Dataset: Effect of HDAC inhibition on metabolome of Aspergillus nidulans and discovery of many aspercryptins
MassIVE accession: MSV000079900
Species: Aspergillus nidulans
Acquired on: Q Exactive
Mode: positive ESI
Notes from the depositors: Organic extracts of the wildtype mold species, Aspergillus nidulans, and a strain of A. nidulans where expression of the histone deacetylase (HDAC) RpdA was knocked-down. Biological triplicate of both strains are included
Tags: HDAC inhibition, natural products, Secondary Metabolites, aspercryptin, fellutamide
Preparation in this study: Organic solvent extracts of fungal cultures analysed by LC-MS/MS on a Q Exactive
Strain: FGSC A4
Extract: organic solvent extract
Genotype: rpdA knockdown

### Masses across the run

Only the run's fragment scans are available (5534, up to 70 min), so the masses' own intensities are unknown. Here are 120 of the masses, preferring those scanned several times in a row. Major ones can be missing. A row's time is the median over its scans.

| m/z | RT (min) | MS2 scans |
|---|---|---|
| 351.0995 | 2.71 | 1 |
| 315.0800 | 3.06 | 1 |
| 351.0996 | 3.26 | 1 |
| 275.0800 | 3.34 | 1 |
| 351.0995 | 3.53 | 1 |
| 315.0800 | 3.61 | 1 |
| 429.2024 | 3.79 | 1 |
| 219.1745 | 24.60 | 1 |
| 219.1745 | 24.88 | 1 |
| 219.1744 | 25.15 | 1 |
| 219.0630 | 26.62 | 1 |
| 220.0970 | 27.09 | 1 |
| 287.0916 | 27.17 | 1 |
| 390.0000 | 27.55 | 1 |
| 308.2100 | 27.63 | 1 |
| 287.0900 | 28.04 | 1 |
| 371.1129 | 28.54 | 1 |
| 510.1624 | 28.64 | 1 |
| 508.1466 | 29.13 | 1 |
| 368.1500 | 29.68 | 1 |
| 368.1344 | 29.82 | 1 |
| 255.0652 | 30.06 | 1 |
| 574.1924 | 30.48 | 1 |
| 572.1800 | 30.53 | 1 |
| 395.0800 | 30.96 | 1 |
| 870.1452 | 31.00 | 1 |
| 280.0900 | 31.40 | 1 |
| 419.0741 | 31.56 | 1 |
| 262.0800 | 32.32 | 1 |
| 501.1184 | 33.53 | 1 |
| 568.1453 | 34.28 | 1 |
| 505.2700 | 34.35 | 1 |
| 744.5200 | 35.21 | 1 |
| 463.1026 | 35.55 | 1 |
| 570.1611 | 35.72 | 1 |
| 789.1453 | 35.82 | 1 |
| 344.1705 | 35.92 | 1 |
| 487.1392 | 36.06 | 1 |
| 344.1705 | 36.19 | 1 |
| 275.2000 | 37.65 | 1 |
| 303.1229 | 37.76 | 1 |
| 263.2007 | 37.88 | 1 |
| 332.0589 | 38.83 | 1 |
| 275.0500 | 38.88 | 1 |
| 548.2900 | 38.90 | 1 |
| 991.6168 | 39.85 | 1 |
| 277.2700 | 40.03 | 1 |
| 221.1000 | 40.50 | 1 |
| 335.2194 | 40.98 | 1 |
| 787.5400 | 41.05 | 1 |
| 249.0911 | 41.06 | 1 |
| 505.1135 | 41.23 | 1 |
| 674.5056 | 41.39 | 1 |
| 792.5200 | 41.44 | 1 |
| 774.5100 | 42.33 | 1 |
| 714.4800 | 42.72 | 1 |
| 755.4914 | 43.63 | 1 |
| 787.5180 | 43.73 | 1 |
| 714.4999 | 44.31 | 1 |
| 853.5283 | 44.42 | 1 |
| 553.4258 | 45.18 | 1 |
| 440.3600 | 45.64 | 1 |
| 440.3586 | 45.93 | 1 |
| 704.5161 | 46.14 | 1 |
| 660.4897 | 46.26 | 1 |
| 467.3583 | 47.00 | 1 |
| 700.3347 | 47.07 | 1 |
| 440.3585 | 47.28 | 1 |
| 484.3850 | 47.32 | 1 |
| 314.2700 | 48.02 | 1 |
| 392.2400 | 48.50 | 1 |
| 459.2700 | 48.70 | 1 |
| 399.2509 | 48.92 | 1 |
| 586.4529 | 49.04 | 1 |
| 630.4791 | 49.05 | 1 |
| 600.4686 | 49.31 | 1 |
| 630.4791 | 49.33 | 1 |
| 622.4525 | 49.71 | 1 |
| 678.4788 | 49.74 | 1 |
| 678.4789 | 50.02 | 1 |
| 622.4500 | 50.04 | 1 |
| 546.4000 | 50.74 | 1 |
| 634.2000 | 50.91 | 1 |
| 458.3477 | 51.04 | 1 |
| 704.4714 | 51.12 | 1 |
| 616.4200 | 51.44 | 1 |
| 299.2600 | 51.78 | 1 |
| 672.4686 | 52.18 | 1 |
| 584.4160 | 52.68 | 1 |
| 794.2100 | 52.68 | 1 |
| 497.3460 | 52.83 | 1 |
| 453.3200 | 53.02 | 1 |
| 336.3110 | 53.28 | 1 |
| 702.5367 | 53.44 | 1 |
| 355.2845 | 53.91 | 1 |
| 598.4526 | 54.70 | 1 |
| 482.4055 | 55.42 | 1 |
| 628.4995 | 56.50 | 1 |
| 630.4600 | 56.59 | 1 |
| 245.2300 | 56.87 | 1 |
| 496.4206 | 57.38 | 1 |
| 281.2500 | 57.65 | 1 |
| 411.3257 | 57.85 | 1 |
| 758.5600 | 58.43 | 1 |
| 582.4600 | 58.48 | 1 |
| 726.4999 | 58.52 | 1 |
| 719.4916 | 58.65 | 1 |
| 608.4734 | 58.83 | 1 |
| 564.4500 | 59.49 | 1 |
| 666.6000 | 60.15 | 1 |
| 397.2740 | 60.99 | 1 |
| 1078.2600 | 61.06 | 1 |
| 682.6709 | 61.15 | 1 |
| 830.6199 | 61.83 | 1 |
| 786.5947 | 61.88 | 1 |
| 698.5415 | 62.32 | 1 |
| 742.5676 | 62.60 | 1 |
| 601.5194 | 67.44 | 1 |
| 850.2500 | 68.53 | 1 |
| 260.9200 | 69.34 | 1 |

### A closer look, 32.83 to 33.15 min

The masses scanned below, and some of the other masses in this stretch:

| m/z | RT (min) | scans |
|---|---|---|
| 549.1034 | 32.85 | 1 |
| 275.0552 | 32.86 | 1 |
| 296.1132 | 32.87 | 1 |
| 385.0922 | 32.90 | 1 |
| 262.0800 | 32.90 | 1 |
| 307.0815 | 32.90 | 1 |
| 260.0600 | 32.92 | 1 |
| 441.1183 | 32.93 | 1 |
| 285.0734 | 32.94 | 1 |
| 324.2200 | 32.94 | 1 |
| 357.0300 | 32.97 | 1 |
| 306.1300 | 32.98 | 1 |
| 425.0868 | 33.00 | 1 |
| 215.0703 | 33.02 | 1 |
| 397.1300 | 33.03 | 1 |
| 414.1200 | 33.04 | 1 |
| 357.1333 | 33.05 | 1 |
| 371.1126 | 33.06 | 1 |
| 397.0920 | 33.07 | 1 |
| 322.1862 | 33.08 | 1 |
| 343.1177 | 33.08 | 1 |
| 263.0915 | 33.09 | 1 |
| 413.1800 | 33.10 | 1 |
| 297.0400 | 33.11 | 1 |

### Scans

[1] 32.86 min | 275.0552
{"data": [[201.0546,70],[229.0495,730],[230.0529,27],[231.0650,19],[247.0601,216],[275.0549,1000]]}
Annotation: Ion formula C14H11O6+; adduct and structure open. Estimated probability 1.00.
Peak formulas, by exact mass:
- 275.0549 C14H11O6+ precursor
- 247.0601 C13H11O5+ (loss of CO)
- 229.0495 C13H9O4+ (loss of CH2O2)
- 201.0546 C12H9O3+ (loss of C2H2O3)

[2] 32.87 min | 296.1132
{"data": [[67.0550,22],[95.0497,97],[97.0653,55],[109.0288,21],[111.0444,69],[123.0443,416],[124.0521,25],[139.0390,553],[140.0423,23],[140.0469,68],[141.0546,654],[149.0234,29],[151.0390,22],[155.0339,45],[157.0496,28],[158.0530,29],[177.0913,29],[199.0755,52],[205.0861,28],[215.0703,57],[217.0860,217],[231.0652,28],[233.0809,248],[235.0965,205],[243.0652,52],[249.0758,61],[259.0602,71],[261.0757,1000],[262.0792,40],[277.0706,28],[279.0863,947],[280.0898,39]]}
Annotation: C14H18NO6+; most likely C14H14O6 as [M+NH4]+. No structure assigned. Estimated probability 0.98.
Peak formulas, by exact mass:
- 279.0863 C14H15O6+ (loss of NH3)
- 261.0757 C14H13O5+ (loss of H2O + NH3)
- 249.0758 C13H13O5+ (loss of CH5NO)
- 243.0652 C14H11O4+ (loss of 2 H2O + NH3)
- 235.0965 C13H15O4+ (loss of CH3NO2)
- 233.0809 C13H13O4+ (loss of CH5NO2)
- 217.0860 C13H13O3+ (loss of CH5NO3)
- 215.0703 C13H11O3+
- 199.0755 C13H11O2+
- 155.0339 C7H7O4+
- 141.0546 C7H9O3+
- 139.0390 C7H7O3+
- 123.0443 C7H7O2+
- 111.0444 C6H7O2+
- 97.0653 C6H9O+
- 95.0497 C6H7O+

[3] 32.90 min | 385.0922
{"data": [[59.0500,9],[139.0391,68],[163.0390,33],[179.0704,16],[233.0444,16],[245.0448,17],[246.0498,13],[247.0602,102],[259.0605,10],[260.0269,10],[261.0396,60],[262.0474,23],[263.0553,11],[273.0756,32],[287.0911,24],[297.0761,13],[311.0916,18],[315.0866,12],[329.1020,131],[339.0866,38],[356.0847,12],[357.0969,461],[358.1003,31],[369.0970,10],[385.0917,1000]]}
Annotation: Ion formula C20H17O8+; adduct and structure open. Estimated probability 0.97.
Peak formulas, by exact mass:
- 385.0917 C20H17O8+ precursor
- 357.0969 C19H17O7+ (loss of CO)
- 339.0866 C19H15O6+ (loss of CH2O2)
- 329.1020 C18H17O6+ (loss of C2O2)
- 287.0911 C16H15O5+ (loss of C4H2O3)
- 273.0756 C15H13O5+
- 261.0396 C13H9O6+
- 247.0602 C13H11O5+
- 163.0390 C9H7O3+
- 139.0391 C7H7O3+

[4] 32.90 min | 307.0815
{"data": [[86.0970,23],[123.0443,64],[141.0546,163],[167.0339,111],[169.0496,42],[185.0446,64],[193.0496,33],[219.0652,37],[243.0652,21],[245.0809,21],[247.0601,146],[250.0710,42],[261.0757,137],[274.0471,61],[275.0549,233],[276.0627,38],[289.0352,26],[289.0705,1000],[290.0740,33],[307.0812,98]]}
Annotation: Ion formula C15H15O7+; adduct and structure open. Estimated probability 0.99.
Peak formulas, by exact mass:
- 307.0812 C15H15O7+ precursor
- 289.0705 C15H13O6+ (loss of H2O)
- 275.0549 C14H11O6+ (loss of CH4O)
- 261.0757 C14H13O5+ (loss of CH2O2)
- 247.0601 C13H11O5+ (loss of C2H4O2)
- 185.0446 C8H9O5+
- 169.0496 C8H9O4+
- 167.0339 C8H7O4+
- 141.0546 C7H9O3+
- 123.0443 C7H7O2+

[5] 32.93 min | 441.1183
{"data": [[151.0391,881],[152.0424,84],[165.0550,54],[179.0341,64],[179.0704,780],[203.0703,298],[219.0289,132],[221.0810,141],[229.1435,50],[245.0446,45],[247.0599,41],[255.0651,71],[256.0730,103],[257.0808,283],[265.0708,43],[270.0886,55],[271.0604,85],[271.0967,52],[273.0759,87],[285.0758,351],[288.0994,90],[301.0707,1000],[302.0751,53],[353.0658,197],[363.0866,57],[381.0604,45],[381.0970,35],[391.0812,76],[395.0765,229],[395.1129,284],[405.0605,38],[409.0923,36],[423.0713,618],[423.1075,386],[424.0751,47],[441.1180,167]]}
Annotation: Ion formula C23H21O9+; adduct and structure open. Estimated probability 0.98.
Peak formulas, by exact mass:
- 441.1180 C23H21O9+ precursor
- 423.1075 C23H19O8+ (loss of H2O)
- 395.1129 C22H19O7+ (loss of CH2O2)
- 395.0765 C21H15O8+ (loss of C2H6O)
- 391.0812 C22H15O7+
- 381.0604 C20H13O8+ (loss of C3H8O)
- 363.0866 C21H15O6+ (loss of C2H6O3)
- 353.0658 C19H13O7+ (loss of C4H8O2)
- 301.0707 C16H13O6+
- 285.0758 C16H13O5+
- 273.0759 C15H13O5+
- 271.0967 C16H15O4+
- 271.0604 C15H11O5+
- 265.0708 C13H13O6+
- 257.0808 C15H13O4+
- 256.0730 C15H12O4+•
- 255.0651 C15H11O4+
- 247.0599 C13H11O5+
- 245.0446 C13H9O5+
- 221.0810 C12H13O4+
- 219.0289 C11H7O5+
- 203.0703 C12H11O3+
- 179.0704 C10H11O3+
- 179.0341 C9H7O4+
- 165.0550 C9H9O3+
- 151.0391 C8H7O3+

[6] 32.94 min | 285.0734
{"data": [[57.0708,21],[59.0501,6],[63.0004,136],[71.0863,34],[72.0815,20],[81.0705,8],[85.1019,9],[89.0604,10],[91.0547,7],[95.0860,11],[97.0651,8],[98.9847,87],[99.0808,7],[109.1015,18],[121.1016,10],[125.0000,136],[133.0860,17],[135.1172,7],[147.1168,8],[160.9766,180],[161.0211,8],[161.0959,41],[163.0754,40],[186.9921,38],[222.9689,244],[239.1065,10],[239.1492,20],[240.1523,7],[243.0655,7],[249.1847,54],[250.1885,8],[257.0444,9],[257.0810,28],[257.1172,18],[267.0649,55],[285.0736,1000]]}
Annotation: Ion formula probably C14H14NaO5+. Another ion of the same compound would help confirm this.

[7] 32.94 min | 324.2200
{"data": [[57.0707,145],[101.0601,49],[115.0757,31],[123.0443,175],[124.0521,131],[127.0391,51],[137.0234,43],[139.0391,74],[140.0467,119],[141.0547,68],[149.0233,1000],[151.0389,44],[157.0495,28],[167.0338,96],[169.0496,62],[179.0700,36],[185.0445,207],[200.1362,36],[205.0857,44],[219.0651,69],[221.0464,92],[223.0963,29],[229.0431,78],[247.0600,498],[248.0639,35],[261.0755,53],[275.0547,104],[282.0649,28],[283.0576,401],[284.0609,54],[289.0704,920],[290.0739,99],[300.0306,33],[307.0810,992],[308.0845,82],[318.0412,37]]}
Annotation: By mass alone: 123.0443 C7H7O2+, 57.0707 C4H9+. No formula scored well. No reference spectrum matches.

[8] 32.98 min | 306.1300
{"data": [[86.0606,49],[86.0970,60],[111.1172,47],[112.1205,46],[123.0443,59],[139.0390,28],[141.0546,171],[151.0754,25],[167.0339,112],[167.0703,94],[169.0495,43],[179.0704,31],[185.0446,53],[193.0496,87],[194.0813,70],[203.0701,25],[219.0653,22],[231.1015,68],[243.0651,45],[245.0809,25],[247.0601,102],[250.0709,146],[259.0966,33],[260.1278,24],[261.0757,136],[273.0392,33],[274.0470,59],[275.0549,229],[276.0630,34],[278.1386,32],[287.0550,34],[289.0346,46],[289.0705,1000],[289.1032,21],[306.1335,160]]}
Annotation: By mass alone: 123.0443 C7H7O2+, 86.0970 C5H12N+. No formula scored well. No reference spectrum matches.

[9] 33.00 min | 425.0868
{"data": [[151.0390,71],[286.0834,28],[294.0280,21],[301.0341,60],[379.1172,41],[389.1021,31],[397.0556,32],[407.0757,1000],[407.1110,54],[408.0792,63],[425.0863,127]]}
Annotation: Ion formula C22H17O9+; adduct and structure open. Estimated probability 0.98.
Peak formulas, by exact mass:
- 425.0863 C22H17O9+ precursor
- 407.0757 C22H15O8+ (loss of H2O)
- 301.0341 C15H9O7+
- 151.0390 C8H7O3+

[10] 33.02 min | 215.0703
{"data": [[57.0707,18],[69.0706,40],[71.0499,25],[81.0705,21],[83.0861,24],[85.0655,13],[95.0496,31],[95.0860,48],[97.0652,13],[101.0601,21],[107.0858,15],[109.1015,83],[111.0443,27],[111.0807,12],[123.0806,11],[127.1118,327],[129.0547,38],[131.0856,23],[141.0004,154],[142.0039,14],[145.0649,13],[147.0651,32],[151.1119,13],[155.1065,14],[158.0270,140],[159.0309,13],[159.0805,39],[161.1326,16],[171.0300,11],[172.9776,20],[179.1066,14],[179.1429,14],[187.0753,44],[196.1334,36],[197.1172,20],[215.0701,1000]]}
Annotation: Ion formula probably C13H11O3+. The call may need more than this one scan.

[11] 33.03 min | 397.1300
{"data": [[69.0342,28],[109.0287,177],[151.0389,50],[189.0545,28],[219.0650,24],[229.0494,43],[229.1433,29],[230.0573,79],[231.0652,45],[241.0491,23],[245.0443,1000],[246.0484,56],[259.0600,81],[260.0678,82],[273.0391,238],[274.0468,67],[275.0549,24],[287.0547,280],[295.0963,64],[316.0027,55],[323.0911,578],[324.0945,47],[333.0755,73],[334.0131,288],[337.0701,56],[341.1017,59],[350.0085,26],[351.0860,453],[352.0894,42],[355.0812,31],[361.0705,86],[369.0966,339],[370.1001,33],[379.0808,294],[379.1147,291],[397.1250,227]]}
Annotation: By mass alone: 109.0287 C6H5O2+. Ranked ion formulas (unconfirmed): C22H21O7+ 0.20. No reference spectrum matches.

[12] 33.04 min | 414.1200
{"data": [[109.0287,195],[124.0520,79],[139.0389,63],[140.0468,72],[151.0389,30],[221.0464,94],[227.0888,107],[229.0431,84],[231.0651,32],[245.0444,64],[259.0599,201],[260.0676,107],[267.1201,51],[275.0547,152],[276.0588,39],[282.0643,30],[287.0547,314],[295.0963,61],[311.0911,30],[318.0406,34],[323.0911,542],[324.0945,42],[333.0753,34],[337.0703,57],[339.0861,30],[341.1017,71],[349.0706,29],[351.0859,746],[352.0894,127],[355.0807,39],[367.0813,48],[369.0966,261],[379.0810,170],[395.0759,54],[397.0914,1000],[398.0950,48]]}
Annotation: C21H20NO8+; most likely C21H16O8 as [M+NH4]+. No structure assigned. Estimated probability 0.94.
Peak formulas, by exact mass:
- 397.0914 C21H17O8+ (loss of NH3)
- 379.0810 C21H15O7+ (loss of H2O + NH3)
- 369.0966 C20H17O7+ (loss of CH3NO)
- 367.0813 C20H15O7+ (loss of CH5NO)
- 351.0859 C20H15O6+ (loss of CH5NO2)
- 341.1017 C19H17O6+ (loss of C2H3NO2)
- 337.0703 C19H13O6+ (loss of C2H7NO2)
- 323.0911 C19H15O5+ (loss of C2H5NO3)
- 295.0963 C18H15O4+
- 287.0547 C15H11O6+
- 275.0547 C14H11O6+
- 260.0676 C14H12O5+•
- 259.0599 C14H11O5+
- 245.0444 C13H9O5+
- 139.0389 C7H7O3+
- 109.0287 C6H5O2+
Chance of each structure for C21H16O8 [M+NH4]+:
- CC1=CC(=O)C2(O)C(=O)C3=C(O)C(=O)C4=C(Oc5cc(C)cc(O)c5O4)C3(C)C12 0.23
- CC1=CC(=O)C2(O)C(=O)C3=C(O)C(=O)C4=C(Oc5c(O)cc(C)cc5O4)C3(C)C12 0.16
- something else 0.61

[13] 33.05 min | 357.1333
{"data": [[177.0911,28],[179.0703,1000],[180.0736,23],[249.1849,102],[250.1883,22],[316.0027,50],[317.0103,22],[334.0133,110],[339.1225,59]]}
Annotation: Ion formula C20H21O6+; adduct and structure open. Estimated probability 0.95.
Peak formulas, by exact mass:
- 339.1225 C20H19O5+ (loss of H2O)
- 179.0703 C10H11O3+

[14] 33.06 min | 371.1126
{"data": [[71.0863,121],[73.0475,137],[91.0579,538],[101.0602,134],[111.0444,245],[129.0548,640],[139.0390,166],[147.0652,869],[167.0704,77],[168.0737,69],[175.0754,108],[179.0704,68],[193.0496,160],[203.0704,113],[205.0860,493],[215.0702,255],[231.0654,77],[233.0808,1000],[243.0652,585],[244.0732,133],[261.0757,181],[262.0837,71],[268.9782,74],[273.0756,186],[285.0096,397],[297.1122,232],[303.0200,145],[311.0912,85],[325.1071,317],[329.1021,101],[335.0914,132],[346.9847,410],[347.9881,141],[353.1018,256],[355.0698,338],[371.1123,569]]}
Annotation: C20H19O7+; most likely C20H18O7 as [M+H]+. No structure assigned. Estimated probability 0.85.
Peak formulas, by exact mass:
- 371.1123 C20H19O7+ precursor
- 353.1018 C20H17O6+ (loss of H2O)
- 335.0914 C20H15O5+ (loss of 2 H2O)
- 329.1021 C18H17O6+ (loss of C2H2O)
- 325.1071 C19H17O5+ (loss of CH2O2)
- 311.0912 C18H15O5+ (loss of C2H4O2)
- 297.1122 C18H17O4+ (loss of C2H2O3)
- 273.0756 C15H13O5+ (loss of C5H6O2)
- 261.0757 C14H13O5+
- 244.0732 C14H12O4+•
- 243.0652 C14H11O4+
- 233.0808 C13H13O4+
- 231.0654 C13H11O4+
- 215.0702 C13H11O3+
- 205.0860 C12H13O3+
- 203.0704 C12H11O3+
- 193.0496 C10H9O4+
- 179.0704 C10H11O3+
- 175.0754 C11H11O2+
- 167.0704 C9H11O3+
- 147.0652 C6H11O4+
- 139.0390 C7H7O3+
- 129.0548 C6H9O3+
- 111.0444 C6H7O2+
- 101.0602 C5H9O2+
- 71.0863 C5H11+

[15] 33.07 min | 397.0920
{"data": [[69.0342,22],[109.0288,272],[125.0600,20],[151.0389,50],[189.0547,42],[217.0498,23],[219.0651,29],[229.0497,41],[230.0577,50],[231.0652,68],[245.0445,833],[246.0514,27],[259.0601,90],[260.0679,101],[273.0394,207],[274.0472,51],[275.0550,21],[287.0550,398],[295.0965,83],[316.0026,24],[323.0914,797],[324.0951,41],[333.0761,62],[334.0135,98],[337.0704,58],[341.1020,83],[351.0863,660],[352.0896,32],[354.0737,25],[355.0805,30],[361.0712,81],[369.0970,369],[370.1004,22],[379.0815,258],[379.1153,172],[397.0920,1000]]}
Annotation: Ion formula C21H17O8+; adduct and structure open. Estimated probability 0.99.
Peak formulas, by exact mass:
- 397.0920 C21H17O8+ precursor
- 379.0815 C21H15O7+ (loss of H2O)
- 369.0970 C20H17O7+ (loss of CO)
- 361.0712 C21H13O6+ (loss of 2 H2O)
- 351.0863 C20H15O6+ (loss of CH2O2)
- 341.1020 C19H17O6+ (loss of C2O2)
- 337.0704 C19H13O6+ (loss of C2H4O2)
- 333.0761 C20H13O5+ (loss of CH2O2 + H2O)
- 323.0914 C19H15O5+ (loss of C2H2O3)
- 295.0965 C18H15O4+
- 287.0550 C15H11O6+
- 273.0394 C14H9O6+
- 260.0679 C14H12O5+•
- 259.0601 C14H11O5+
- 245.0445 C13H9O5+
- 231.0652 C13H11O4+
- 229.0497 C13H9O4+
- 189.0547 C11H9O3+
- 151.0389 C8H7O3+
- 109.0288 C6H5O2+

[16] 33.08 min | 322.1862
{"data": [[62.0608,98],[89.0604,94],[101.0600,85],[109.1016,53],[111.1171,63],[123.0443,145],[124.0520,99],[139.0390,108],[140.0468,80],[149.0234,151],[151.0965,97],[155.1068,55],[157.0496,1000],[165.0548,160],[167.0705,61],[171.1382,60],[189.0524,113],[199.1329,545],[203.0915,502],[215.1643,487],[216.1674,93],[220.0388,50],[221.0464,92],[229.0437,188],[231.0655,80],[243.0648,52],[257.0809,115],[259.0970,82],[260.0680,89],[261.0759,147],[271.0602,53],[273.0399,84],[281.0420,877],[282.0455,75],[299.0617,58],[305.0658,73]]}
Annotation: C14H28NO7+; most likely C14H24O7 as [M+NH4]+. No structure assigned. Estimated probability 0.77.
Peak formulas, by exact mass:
- 215.1643 C12H23O3+
- 203.0915 C9H15O5+
- 199.1329 C11H19O3+
- 171.1382 C10H19O2+
- 167.0705 C9H11O3+
- 165.0548 C9H9O3+
- 157.0496 C7H9O4+
- 155.1068 C9H15O2+
- 151.0965 C6H15O4+
- 149.0234 C8H5O3+
- 139.0390 C7H7O3+
- 123.0443 C7H7O2+
- 111.1171 C8H15+
- 109.1016 C8H13+
- 101.0600 C5H9O2+
- 89.0604 C4H9O2+

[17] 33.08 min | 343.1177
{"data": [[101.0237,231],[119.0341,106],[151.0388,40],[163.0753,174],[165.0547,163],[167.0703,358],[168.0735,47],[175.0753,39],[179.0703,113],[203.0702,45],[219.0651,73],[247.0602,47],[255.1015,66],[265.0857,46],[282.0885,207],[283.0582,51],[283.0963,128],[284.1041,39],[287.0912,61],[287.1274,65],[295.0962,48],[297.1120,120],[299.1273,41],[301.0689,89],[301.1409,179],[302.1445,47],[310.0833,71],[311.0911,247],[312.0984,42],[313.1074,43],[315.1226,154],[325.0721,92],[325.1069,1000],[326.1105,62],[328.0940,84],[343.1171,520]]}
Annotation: Ion formula C19H19O6+; adduct and structure open. Estimated probability 1.00.
Peak formulas, by exact mass:
- 343.1171 C19H19O6+ precursor
- 325.1069 C19H17O5+ (loss of H2O)
- 315.1226 C18H19O5+ (loss of CO)
- 313.1074 C18H17O5+ (loss of CH2O)
- 311.0911 C18H15O5+ (loss of CH4O)
- 297.1120 C18H17O4+ (loss of CH2O2)
- 295.0962 C18H15O4+ (loss of CH4O2)
- 287.1274 C17H19O4+ (loss of C2O2)
- 287.0912 C16H15O5+ (loss of C3H4O)
- 283.0963 C17H15O4+ (loss of C2H4O2)
- 282.0885 C17H14O4+•
- 265.0857 C17H13O3+ (loss of C2H6O3)
- 255.1015 C16H15O3+ (loss of C3H4O3)
- 247.0602 C13H11O5+ (loss of C6H8O)
- 219.0651 C12H11O4+
- 203.0702 C12H11O3+
- 179.0703 C10H11O3+
- 167.0703 C9H11O3+
- 165.0547 C9H9O3+
- 163.0753 C10H11O2+
- 151.0388 C8H7O3+
- 119.0341 C4H7O4+
- 101.0237 C4H5O3+

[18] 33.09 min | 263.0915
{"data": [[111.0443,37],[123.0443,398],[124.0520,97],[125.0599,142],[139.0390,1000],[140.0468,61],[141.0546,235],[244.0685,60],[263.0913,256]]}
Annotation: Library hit: violaceol-II; C14H14O5; [M+H]+; Cc1cc(O)c(Oc2cc(C)cc(O)c2O)c(O)c1. Alternative with the same formula: violaceol i (Cc1cc(O)c(O)c(Oc2cc(C)cc(O)c2O)c1). Compound class: Benzenoids / Benzene and substituted derivatives.
Peak formulas, by exact mass:
- 263.0913 C14H15O5+ precursor
- 141.0546 C7H9O3+
- 139.0390 C7H7O3+
- 125.0599 C7H9O2+
- 123.0443 C7H7O2+
- 111.0443 C6H7O2+

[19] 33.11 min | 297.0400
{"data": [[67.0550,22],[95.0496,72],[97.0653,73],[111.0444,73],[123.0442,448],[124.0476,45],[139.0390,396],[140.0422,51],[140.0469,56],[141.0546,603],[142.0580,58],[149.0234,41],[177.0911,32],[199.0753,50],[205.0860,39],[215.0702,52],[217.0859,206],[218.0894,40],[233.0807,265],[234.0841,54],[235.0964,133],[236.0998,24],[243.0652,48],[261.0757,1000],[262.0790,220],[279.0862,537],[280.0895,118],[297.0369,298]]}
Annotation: By mass alone: 111.0444 C6H7O2+, 95.0496 C6H7O+. No formula scored well. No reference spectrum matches.

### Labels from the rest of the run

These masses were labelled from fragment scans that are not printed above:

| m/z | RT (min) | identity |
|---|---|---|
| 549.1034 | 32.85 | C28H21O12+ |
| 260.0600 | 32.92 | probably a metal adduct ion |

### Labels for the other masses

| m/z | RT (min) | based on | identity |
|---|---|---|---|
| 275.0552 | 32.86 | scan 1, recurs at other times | C14H11O6+ (perhaps background, or a peak's tail) |
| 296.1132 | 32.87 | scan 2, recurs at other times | probably C14H14O6 [M+NH4]+ (perhaps background, or a peak's tail) |
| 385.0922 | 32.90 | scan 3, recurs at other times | C20H17O8+ (perhaps background, or a peak's tail) |
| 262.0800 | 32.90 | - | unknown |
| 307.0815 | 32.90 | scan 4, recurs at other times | C15H15O7+ (perhaps background, or a peak's tail) |
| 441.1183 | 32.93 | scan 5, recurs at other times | C23H21O9+ (perhaps background, or a peak's tail) |
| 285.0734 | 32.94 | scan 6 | tentatively C14H14NaO5+ |
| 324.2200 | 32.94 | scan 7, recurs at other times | unknown (perhaps background, or a peak's tail) |
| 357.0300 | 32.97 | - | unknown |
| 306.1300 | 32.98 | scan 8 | unknown |
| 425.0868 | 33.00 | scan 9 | C22H17O9+ |
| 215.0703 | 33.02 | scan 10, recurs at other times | tentatively C13H11O3+ (perhaps background, or a peak's tail) |
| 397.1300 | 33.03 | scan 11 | unknown |
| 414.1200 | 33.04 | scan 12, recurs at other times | probably C21H16O8 [M+NH4]+ (perhaps background, or a peak's tail) |
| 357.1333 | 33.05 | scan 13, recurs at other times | C20H21O6+ (perhaps background, or a peak's tail) |
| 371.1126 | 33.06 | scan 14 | probably C20H18O7 [M+H]+ |
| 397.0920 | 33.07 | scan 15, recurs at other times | C21H17O8+ (perhaps background, or a peak's tail) |
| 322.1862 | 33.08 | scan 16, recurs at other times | probably C14H24O7 [M+NH4]+ (perhaps background, or a peak's tail) |
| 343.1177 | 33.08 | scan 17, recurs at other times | C19H19O6+ (perhaps background, or a peak's tail) |
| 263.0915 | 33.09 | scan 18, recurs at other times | putatively violaceol-II or an isomer, C14H14O5 [M+H]+ (perhaps background, or a peak's tail) |
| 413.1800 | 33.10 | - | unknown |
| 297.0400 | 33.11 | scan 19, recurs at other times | unknown (perhaps background, or a peak's tail) |